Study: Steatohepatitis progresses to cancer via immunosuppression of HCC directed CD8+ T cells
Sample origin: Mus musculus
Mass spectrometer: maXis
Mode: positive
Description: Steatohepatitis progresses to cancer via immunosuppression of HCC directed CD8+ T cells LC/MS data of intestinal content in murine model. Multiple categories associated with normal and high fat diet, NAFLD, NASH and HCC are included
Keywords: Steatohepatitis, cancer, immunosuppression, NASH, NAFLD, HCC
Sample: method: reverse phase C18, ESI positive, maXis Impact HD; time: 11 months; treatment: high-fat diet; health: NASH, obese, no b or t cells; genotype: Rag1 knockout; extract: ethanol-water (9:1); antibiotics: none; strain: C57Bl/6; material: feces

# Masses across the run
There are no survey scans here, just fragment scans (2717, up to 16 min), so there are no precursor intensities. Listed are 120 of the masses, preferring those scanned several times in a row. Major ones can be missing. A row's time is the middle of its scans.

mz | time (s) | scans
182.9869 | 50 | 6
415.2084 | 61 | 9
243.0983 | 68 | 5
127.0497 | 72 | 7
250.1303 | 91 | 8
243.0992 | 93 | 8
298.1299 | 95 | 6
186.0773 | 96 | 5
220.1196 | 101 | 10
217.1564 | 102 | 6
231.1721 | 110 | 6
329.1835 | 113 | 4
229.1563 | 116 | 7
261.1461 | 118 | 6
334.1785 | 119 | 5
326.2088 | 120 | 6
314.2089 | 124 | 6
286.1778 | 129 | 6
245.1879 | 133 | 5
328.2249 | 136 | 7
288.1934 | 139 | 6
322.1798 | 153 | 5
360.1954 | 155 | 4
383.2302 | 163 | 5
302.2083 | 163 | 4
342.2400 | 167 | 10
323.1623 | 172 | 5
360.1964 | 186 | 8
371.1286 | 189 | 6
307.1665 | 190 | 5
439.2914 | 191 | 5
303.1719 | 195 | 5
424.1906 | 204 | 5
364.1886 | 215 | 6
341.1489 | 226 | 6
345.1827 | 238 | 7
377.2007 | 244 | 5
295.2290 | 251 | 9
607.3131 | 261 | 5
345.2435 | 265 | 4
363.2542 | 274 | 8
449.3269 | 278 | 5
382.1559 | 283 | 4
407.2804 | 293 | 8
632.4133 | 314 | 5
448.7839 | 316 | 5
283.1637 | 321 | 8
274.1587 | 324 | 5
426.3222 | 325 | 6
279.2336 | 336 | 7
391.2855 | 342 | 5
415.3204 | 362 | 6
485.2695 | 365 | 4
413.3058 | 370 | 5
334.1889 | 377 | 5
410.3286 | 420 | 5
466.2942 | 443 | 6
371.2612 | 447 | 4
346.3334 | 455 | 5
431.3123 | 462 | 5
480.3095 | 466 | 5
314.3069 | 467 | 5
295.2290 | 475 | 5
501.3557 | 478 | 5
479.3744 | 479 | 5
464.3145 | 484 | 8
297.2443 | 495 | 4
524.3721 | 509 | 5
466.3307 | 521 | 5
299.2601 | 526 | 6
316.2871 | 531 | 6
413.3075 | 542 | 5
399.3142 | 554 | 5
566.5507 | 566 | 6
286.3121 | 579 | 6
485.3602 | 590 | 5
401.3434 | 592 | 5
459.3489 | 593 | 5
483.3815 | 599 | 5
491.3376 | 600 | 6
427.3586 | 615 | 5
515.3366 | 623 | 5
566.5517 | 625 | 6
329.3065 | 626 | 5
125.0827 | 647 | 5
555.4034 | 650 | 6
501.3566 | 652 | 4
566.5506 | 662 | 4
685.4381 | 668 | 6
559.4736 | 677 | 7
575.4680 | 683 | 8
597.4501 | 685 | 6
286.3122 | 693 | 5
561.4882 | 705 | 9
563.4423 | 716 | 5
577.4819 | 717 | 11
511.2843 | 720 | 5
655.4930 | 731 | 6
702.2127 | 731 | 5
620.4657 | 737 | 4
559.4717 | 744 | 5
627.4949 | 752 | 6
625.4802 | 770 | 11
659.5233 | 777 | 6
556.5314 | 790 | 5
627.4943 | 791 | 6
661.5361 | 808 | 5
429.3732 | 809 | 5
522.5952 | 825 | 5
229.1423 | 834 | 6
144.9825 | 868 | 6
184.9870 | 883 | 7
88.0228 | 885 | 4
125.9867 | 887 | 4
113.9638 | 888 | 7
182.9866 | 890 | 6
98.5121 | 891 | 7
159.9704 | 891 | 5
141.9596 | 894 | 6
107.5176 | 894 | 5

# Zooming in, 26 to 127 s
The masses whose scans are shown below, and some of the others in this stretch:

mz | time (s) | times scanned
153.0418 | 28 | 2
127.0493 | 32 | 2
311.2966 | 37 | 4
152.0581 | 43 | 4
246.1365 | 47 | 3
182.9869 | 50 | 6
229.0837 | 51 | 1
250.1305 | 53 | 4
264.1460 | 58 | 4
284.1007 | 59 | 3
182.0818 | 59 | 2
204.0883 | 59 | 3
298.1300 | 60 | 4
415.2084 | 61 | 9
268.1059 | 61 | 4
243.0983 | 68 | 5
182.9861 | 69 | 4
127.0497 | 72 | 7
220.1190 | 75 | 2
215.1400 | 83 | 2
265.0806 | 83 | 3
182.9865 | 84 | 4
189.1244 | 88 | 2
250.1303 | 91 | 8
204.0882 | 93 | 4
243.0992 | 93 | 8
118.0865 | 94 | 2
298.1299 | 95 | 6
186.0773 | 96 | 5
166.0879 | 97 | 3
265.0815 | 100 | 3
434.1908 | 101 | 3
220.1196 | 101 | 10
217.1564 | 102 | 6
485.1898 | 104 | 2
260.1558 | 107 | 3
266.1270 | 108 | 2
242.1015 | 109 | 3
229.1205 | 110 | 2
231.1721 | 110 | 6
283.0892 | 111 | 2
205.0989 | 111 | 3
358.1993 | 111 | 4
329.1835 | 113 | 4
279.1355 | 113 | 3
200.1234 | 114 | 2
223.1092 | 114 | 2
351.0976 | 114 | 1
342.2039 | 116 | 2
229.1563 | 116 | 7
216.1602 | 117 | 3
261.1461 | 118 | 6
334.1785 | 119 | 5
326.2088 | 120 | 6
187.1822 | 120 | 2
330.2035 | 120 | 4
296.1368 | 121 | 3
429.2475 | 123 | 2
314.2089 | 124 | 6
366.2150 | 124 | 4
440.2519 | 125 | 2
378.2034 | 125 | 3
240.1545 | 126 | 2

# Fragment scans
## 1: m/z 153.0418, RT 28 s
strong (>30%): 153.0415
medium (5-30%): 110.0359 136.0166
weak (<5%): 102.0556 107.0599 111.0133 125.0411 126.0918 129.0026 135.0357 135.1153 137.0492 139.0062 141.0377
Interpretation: Ion C5H5N4O2+, likely [M+H]+ of C5H4N4O2; structure open.

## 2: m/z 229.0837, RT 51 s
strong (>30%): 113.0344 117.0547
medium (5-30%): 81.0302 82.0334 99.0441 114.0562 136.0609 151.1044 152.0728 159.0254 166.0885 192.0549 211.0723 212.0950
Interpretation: Ion C9H13N2O5+, likely [M+H]+ of C9H12N2O5; structure open. Confidence 0.95.
Assigned peaks: 99.0441 C5H7O2+ (C4H6N2O3 lost) | 113.0344 C4H5N2O2+ (C5H8O3 lost) | 114.0562 C5H8NO2+ (C4H5NO3 lost) | 117.0547 C5H9O3+ (C4H4N2O2 lost) | 136.0609 C4H10NO4+ (C5H3NO lost) | 211.0723 C9H11N2O4+ (H2O lost)
Candidates for C9H12N2O5 [M+H]+, with the chance of each: deoxyuridine, O=c1ccn(C2CC(O)C(CO)O2)c(=O)[nH]1, p=35% | CC1OC(n2ccc(=O)[nH]c2=O)C(O)C1O, p=3% | not listed, p=62%

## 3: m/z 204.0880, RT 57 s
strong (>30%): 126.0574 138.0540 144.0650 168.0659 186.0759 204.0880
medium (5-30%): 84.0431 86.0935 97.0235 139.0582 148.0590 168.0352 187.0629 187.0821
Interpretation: The ion is C8H14NO5+. Possibly formed in the source. Confidence 1.00.
Assigned peaks: 84.0431 C4H6NO+ (C4H8O4 lost) | 138.0540 C7H8NO2+ | 144.0650 C6H10NO3+ (C2H4O2 lost) | 148.0590 C5H10NO4+ (C3H4O lost) | 168.0659 C8H10NO3+ (2 H2O lost) | 186.0759 C8H12NO4+ (H2O lost) | 204.0880 C8H14NO5+ precursor

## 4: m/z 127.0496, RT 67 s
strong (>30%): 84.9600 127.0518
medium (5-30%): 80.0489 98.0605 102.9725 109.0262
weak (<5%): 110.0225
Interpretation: Reads as inorganic or metal-containing ion. This scan alone may not settle the call. Confidence 0.71.

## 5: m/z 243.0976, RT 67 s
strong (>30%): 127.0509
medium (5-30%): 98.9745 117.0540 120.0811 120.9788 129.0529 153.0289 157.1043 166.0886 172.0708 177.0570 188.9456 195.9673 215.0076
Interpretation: Tentative composition C10H15N2O5+. This scan alone may not settle the call. Confidence 0.84.
Assigned peaks: 117.0540 C5H9O3+ (C5H6N2O2 lost) | 120.0811 C8H10N+ (C2H5NO5 lost) | 127.0509 C5H7N2O2+ (C5H8O3 lost) | 153.0289 C6H5N2O3+ (C4H10O2 lost)
Candidates for C10H14N2O5 [M+H]+, with the chance of each: Thymidine, Cc1cn(C2CC(O)C(CO)O2)c(=O)[nH]c1=O, p=14% | not listed, p=86%

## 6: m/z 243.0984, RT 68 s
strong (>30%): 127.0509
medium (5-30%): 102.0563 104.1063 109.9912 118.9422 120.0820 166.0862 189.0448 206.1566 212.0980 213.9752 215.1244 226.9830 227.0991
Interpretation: Tentative composition C10H15N2O5+. This scan alone may not settle the call. Confidence 0.84.
Assigned peaks: 102.0563 C4H8NO2+ (C6H7NO3 lost) | 120.0820 C8H10N+ (C2H5NO5 lost) | 127.0509 C5H7N2O2+ (C5H8O3 lost) | 166.0862 C9H12NO2+ (CH3NO3 lost)
Candidates for C10H14N2O5 [M+H]+, with the chance of each: Thymidine, Cc1cn(C2CC(O)C(CO)O2)c(=O)[nH]c1=O, p=14% | not listed, p=86%

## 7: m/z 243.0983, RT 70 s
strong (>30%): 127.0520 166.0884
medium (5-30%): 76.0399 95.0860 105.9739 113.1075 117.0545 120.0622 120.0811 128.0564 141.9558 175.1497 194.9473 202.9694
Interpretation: Tentative composition C10H15N2O5+. Much of the strong signal is not assigned to this ion.

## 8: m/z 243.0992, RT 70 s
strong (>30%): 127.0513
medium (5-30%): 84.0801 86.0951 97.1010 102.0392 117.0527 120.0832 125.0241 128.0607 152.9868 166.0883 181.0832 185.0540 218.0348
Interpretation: Tentative composition C10H15N2O5+. Confidence 0.68.
Assigned peaks: 84.0801 C5H10N+ (C5H5NO5 lost) | 86.0951 C5H12N+ (C5H3NO5 lost) | 97.1010 C7H13+ (C3H2N2O5 lost) | 125.0241 C6H5O3+ (C4H10N2O2 lost) | 127.0513 C5H7N2O2+ (C5H8O3 lost) | 185.0540 C7H9N2O4+ (C3H6O lost)
Candidates for C10H14N2O5 [M+H]+, with the chance of each: Thymidine, Cc1cn(C2CC(O)C(CO)O2)c(=O)[nH]c1=O, p=26% | not listed, p=74%

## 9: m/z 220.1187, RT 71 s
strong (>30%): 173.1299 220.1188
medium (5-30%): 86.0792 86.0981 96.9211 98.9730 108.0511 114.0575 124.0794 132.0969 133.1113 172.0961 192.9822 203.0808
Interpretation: Tentative composition C9H18NO5+. This scan alone may not settle the call.

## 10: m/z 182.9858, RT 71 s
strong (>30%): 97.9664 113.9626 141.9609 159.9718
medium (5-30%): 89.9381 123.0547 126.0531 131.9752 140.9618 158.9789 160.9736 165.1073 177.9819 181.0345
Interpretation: Reads as inorganic or metal-containing ion. Confidence 0.80.

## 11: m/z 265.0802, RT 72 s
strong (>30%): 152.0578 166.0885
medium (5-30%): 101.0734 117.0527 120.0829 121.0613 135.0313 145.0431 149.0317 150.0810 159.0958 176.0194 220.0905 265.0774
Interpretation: Tentative composition C10H14N2NaO5+. Another ion of the same compound would help confirm this. Confidence 0.84.
Assigned peaks: 149.0317 C5H6N2NaO2+ (C5H8O3 lost) | 265.0774 C10H14N2NaO5+ precursor

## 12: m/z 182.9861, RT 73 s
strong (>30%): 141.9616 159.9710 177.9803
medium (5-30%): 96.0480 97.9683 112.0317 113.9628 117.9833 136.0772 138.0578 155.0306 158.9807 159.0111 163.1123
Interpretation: Reads as inorganic or metal-containing ion. This scan alone may not settle the call. Confidence 0.78.

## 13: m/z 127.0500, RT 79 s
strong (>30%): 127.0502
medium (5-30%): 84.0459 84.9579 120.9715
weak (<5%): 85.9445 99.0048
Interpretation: The ion is C5H7N2O2+. This scan alone may not settle the call.

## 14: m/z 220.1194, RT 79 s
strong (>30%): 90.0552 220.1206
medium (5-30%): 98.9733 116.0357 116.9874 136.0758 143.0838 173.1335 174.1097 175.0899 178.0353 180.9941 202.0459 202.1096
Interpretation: Precursor loses H2O to 202.1096. Low-mass fragments fit 90.0552 C3H8NO2+. No confident formula. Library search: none.

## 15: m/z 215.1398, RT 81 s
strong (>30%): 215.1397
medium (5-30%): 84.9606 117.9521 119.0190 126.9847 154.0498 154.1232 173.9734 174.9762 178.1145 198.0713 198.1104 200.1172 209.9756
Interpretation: Tentative composition C10H19N2O3+. This scan alone may not settle the call.

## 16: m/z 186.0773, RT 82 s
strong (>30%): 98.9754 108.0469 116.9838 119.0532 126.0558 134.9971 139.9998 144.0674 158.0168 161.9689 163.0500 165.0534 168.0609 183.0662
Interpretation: Tentative composition C8H12NO4+. This scan alone may not settle the call. Much of the strong signal is not assigned to this ion.

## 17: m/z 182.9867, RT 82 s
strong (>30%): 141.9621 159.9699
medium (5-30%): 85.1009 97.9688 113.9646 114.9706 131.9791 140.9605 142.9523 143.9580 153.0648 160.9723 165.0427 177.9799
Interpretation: Reads as inorganic or metal-containing ion. Confidence 0.80.

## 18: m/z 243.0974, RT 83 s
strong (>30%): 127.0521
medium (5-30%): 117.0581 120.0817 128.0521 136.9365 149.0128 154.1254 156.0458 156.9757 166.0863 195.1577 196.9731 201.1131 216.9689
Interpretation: Tentative composition C10H15N2O5+. Much of the strong signal is not assigned to this ion.

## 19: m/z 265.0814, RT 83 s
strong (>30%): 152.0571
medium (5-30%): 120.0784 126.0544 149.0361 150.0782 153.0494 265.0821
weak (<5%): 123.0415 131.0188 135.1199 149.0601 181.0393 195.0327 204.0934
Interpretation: Tentative composition C10H14N2NaO5+. Another ion of the same compound would help confirm this. Confidence 0.71.
Assigned peaks: 120.0784 C6H11NNa+ (C4H3NO5 lost) | 126.0544 C6H8NO2+ (C4H6NNaO3 lost) | 149.0361 C7H5N2O2+ | 149.0601 C9H9O2+ (CH5N2NaO3 lost) | 153.0494 C3H9N2O5+ (C7H5Na lost) | 265.0821 C10H14N2NaO5+ precursor

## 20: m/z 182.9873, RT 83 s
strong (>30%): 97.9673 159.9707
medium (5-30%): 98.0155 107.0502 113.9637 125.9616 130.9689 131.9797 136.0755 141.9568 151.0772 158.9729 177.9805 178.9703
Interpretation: Reads as inorganic or metal-containing ion. This scan alone may not settle the call. Confidence 0.74.

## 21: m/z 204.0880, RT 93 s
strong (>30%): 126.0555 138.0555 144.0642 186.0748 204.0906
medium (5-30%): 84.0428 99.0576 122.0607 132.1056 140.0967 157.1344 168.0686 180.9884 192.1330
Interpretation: Tentative formulas, best first: C8H14NO5+, score 0.73. Assuming C8H14NO5+: assigned product ions: 186.0748 C8H12NO4+, 144.0642 C6H10NO3+, 138.0555 C7H8NO2+, 126.0555 C6H8NO2+, 122.0607 C7H8NO+, 84.0428 C4H6NO+. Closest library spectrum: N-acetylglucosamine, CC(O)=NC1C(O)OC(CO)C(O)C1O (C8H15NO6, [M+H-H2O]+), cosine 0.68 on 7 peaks; too weak to name it.

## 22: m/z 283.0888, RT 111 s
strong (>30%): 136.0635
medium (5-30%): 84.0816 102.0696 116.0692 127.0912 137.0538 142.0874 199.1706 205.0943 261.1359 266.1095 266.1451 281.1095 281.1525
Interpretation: Low-mass fragments fit 116.0692 C5H10NO2+, 84.0816 C5H10N+. No confident formula. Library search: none.

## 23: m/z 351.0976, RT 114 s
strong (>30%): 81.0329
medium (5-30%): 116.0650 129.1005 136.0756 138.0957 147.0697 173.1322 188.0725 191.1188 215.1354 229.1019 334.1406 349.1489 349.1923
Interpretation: Ion C16H19N2O5S+, likely [M+H]+ of C16H18N2O5S; structure open. This scan alone may not settle the call. Confidence 0.78.
Assigned peaks: 81.0329 C5H5O+ | 129.1005 C6H13N2O+ | 136.0756 C8H10NO+ | 173.1322 C13H17+ (C3H2N2O5S lost) | 191.1188 C11H15N2O+ (C5H4O4S lost)

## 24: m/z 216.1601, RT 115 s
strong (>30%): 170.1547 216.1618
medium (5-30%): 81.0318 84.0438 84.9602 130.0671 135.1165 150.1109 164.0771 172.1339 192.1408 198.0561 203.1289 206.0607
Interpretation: Ion C11H22NO3+, likely [M+H]+ of C11H21NO3; structure open. Confidence 0.80.
Assigned peaks: 81.0318 C5H5O+ | 84.0438 C4H6NO+ (C7H16O2 lost) | 135.1165 C10H15+ | 150.1109 C6H16NO3+ (C5H6 lost) | 170.1547 C10H20NO+ (CH2O2 lost) | 172.1339 C9H18NO2+ (C2H4O lost) | 216.1618 C11H22NO3+ precursor

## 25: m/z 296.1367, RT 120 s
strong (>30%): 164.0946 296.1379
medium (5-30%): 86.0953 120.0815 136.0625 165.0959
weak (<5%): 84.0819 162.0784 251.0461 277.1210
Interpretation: Tentatively N6,N6-Dimethyladenosine, CN(C)c1ncnc2c1ncn2C1OC(CO)C(O)C1O or a related isomer (C12H17N5O4, [M+H]+). Confidence 0.64. Class: Purine nucleosides.
Assigned peaks: 86.0953 C5H12N+ | 120.0815 C8H10N+ (C4H8N4O4 lost) | 136.0625 C5H6N5+ (C7H12O4 lost) | 296.1379 C12H18N5O4+ precursor

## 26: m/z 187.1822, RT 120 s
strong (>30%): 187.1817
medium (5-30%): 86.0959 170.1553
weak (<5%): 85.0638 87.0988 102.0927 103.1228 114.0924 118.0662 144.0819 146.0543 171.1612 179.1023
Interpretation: Ion C10H23N2O+, likely [M+H]+ of C10H22N2O; structure open. Confidence 0.98.
Assigned peaks: 85.0638 C5H9O+ (C5H14N2 lost) | 86.0959 C5H12N+ (C5H11NO lost) | 102.0927 C5H12NO+ (C5H11N lost) | 103.1228 C5H15N2+ (C5H8O lost) | 114.0924 C6H12NO+ (C4H11N lost) | 170.1553 C10H20NO+ (NH3 lost) | 187.1817 C10H23N2O+ precursor
Candidates for C10H22N2O [M+H]+, with the chance of each: C5:0 Cadaverine, CCCCC(=O)NCCCCCN (in silico), p=6% | N-(5-aminopentyl)-3-methylbutanamide, CC(C)CC(=O)NCCCCCN (in silico), p=5% | not listed, p=89%

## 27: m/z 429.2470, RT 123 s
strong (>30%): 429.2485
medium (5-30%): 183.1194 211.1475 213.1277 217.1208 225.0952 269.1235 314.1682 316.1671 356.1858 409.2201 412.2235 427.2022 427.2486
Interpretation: Precursor loses NH3 to 412.2235. No confident formula. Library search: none.

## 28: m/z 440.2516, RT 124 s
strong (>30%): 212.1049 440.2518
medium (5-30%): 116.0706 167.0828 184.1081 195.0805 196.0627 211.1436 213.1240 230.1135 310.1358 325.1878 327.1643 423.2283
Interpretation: Ion C20H34N5O6+, likely [M+H]+ of C20H33N5O6; structure open. Confidence 0.96.
Assigned peaks: 116.0706 C5H10NO2+ | 167.0828 C8H11N2O2+ | 184.1081 C8H14N3O2+ | 195.0805 C14H11O+ | 196.0627 C10H6N5+ | 211.1436 C11H19N2O2+ | 213.1240 C10H17N2O3+ | 230.1135 C9H16N3O4+ | 325.1878 C15H25N4O4+ (C5H9NO2 lost) | 327.1643 C14H23N4O5+ (C6H11NO lost) | 440.2518 C20H34N5O6+ precursor

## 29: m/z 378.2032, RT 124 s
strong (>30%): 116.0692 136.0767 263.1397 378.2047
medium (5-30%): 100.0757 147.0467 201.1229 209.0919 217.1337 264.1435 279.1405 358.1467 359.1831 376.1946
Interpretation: Ion C19H28N3O5+, likely [M+H]+ of C19H27N3O5; structure open. Confidence 0.94.
Assigned peaks: 100.0757 C5H10NO+ | 116.0692 C5H10NO2+ | 136.0767 C8H10NO+ | 201.1229 C9H17N2O3+ (C10H11NO2 lost) | 209.0919 C10H13N2O3+ (C9H15NO2 lost) | 217.1337 C13H17N2O+ (C6H11NO4 lost) | 263.1397 C14H19N2O3+ (C5H9NO2 lost) | 378.2047 C19H28N3O5+ precursor
Candidates for C19H27N3O5 [M+H]+, with the chance of each: Val-Tyr-Pro, CC(C)C(N)C(=O)NC(Cc1ccc(O)cc1)C(=O)N1CCCC1C(=O)O, p=13% | Tyr-Val-Pro, CC(C)C(NC(=O)C(N)Cc1ccc(O)cc1)C(=O)N1CCCC1C(=O)O, p=4% | not listed, p=83%

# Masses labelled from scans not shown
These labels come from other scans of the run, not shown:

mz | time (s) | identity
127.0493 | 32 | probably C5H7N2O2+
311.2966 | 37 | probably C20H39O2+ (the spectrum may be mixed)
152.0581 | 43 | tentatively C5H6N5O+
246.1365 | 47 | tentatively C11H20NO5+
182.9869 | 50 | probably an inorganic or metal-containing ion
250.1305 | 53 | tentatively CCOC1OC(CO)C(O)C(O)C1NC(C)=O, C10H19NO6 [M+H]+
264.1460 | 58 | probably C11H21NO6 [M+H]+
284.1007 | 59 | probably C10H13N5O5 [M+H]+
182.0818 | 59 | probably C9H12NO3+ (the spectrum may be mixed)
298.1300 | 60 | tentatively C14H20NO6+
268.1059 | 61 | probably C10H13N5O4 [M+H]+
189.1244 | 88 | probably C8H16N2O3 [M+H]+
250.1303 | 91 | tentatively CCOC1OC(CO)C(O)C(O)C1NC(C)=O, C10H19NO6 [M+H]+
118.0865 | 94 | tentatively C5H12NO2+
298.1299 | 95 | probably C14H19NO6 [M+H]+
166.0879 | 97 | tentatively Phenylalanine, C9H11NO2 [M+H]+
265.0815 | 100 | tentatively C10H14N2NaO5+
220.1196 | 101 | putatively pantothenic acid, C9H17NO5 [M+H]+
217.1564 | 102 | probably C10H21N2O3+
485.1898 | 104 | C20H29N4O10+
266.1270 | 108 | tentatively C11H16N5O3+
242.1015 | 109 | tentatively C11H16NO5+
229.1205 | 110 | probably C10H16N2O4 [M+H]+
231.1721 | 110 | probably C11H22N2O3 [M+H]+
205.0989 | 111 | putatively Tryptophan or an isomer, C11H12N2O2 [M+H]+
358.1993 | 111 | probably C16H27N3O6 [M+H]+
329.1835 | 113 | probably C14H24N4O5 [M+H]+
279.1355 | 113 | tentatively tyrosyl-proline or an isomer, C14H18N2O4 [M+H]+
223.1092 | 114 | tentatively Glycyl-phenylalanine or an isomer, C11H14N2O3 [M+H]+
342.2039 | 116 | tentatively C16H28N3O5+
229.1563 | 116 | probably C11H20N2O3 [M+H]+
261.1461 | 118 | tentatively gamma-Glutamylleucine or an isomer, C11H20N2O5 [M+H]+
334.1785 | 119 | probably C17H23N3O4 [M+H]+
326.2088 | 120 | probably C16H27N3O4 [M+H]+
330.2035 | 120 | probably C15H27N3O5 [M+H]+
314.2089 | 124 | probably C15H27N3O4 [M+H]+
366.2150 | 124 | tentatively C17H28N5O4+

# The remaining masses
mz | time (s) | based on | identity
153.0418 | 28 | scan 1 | probably C5H4N4O2 [M+H]+
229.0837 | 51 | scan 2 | probably C9H12N2O5 [M+H]+
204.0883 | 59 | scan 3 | C8H14NO5+
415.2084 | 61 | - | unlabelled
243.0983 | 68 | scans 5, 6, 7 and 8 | tentatively C10H15N2O5+
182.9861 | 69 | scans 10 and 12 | probably an inorganic or metal-containing ion
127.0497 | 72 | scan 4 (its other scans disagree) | probably an inorganic or metal-containing ion
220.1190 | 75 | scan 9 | tentatively C9H18NO5+
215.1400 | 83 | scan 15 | tentatively C10H19N2O3+
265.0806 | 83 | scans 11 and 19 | tentatively C10H14N2NaO5+
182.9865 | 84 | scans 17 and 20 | probably an inorganic or metal-containing ion
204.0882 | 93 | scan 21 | unlabelled
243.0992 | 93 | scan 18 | tentatively C10H15N2O5+ (the spectrum may be mixed)
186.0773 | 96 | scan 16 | tentatively C8H12NO4+ (the spectrum may be mixed)
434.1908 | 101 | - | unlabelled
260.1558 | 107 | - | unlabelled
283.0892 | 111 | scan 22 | unlabelled
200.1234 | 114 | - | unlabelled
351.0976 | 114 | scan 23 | probably C16H18N2O5S [M+H]+
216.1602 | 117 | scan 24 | probably C11H21NO3 [M+H]+
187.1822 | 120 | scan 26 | probably C10H22N2O [M+H]+
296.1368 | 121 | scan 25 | tentatively N6,N6-Dimethyladenosine or an isomer, C12H17N5O4 [M+H]+
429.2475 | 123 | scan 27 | unlabelled
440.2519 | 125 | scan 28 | probably C20H33N5O6 [M+H]+
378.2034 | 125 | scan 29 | probably C19H27N3O5 [M+H]+
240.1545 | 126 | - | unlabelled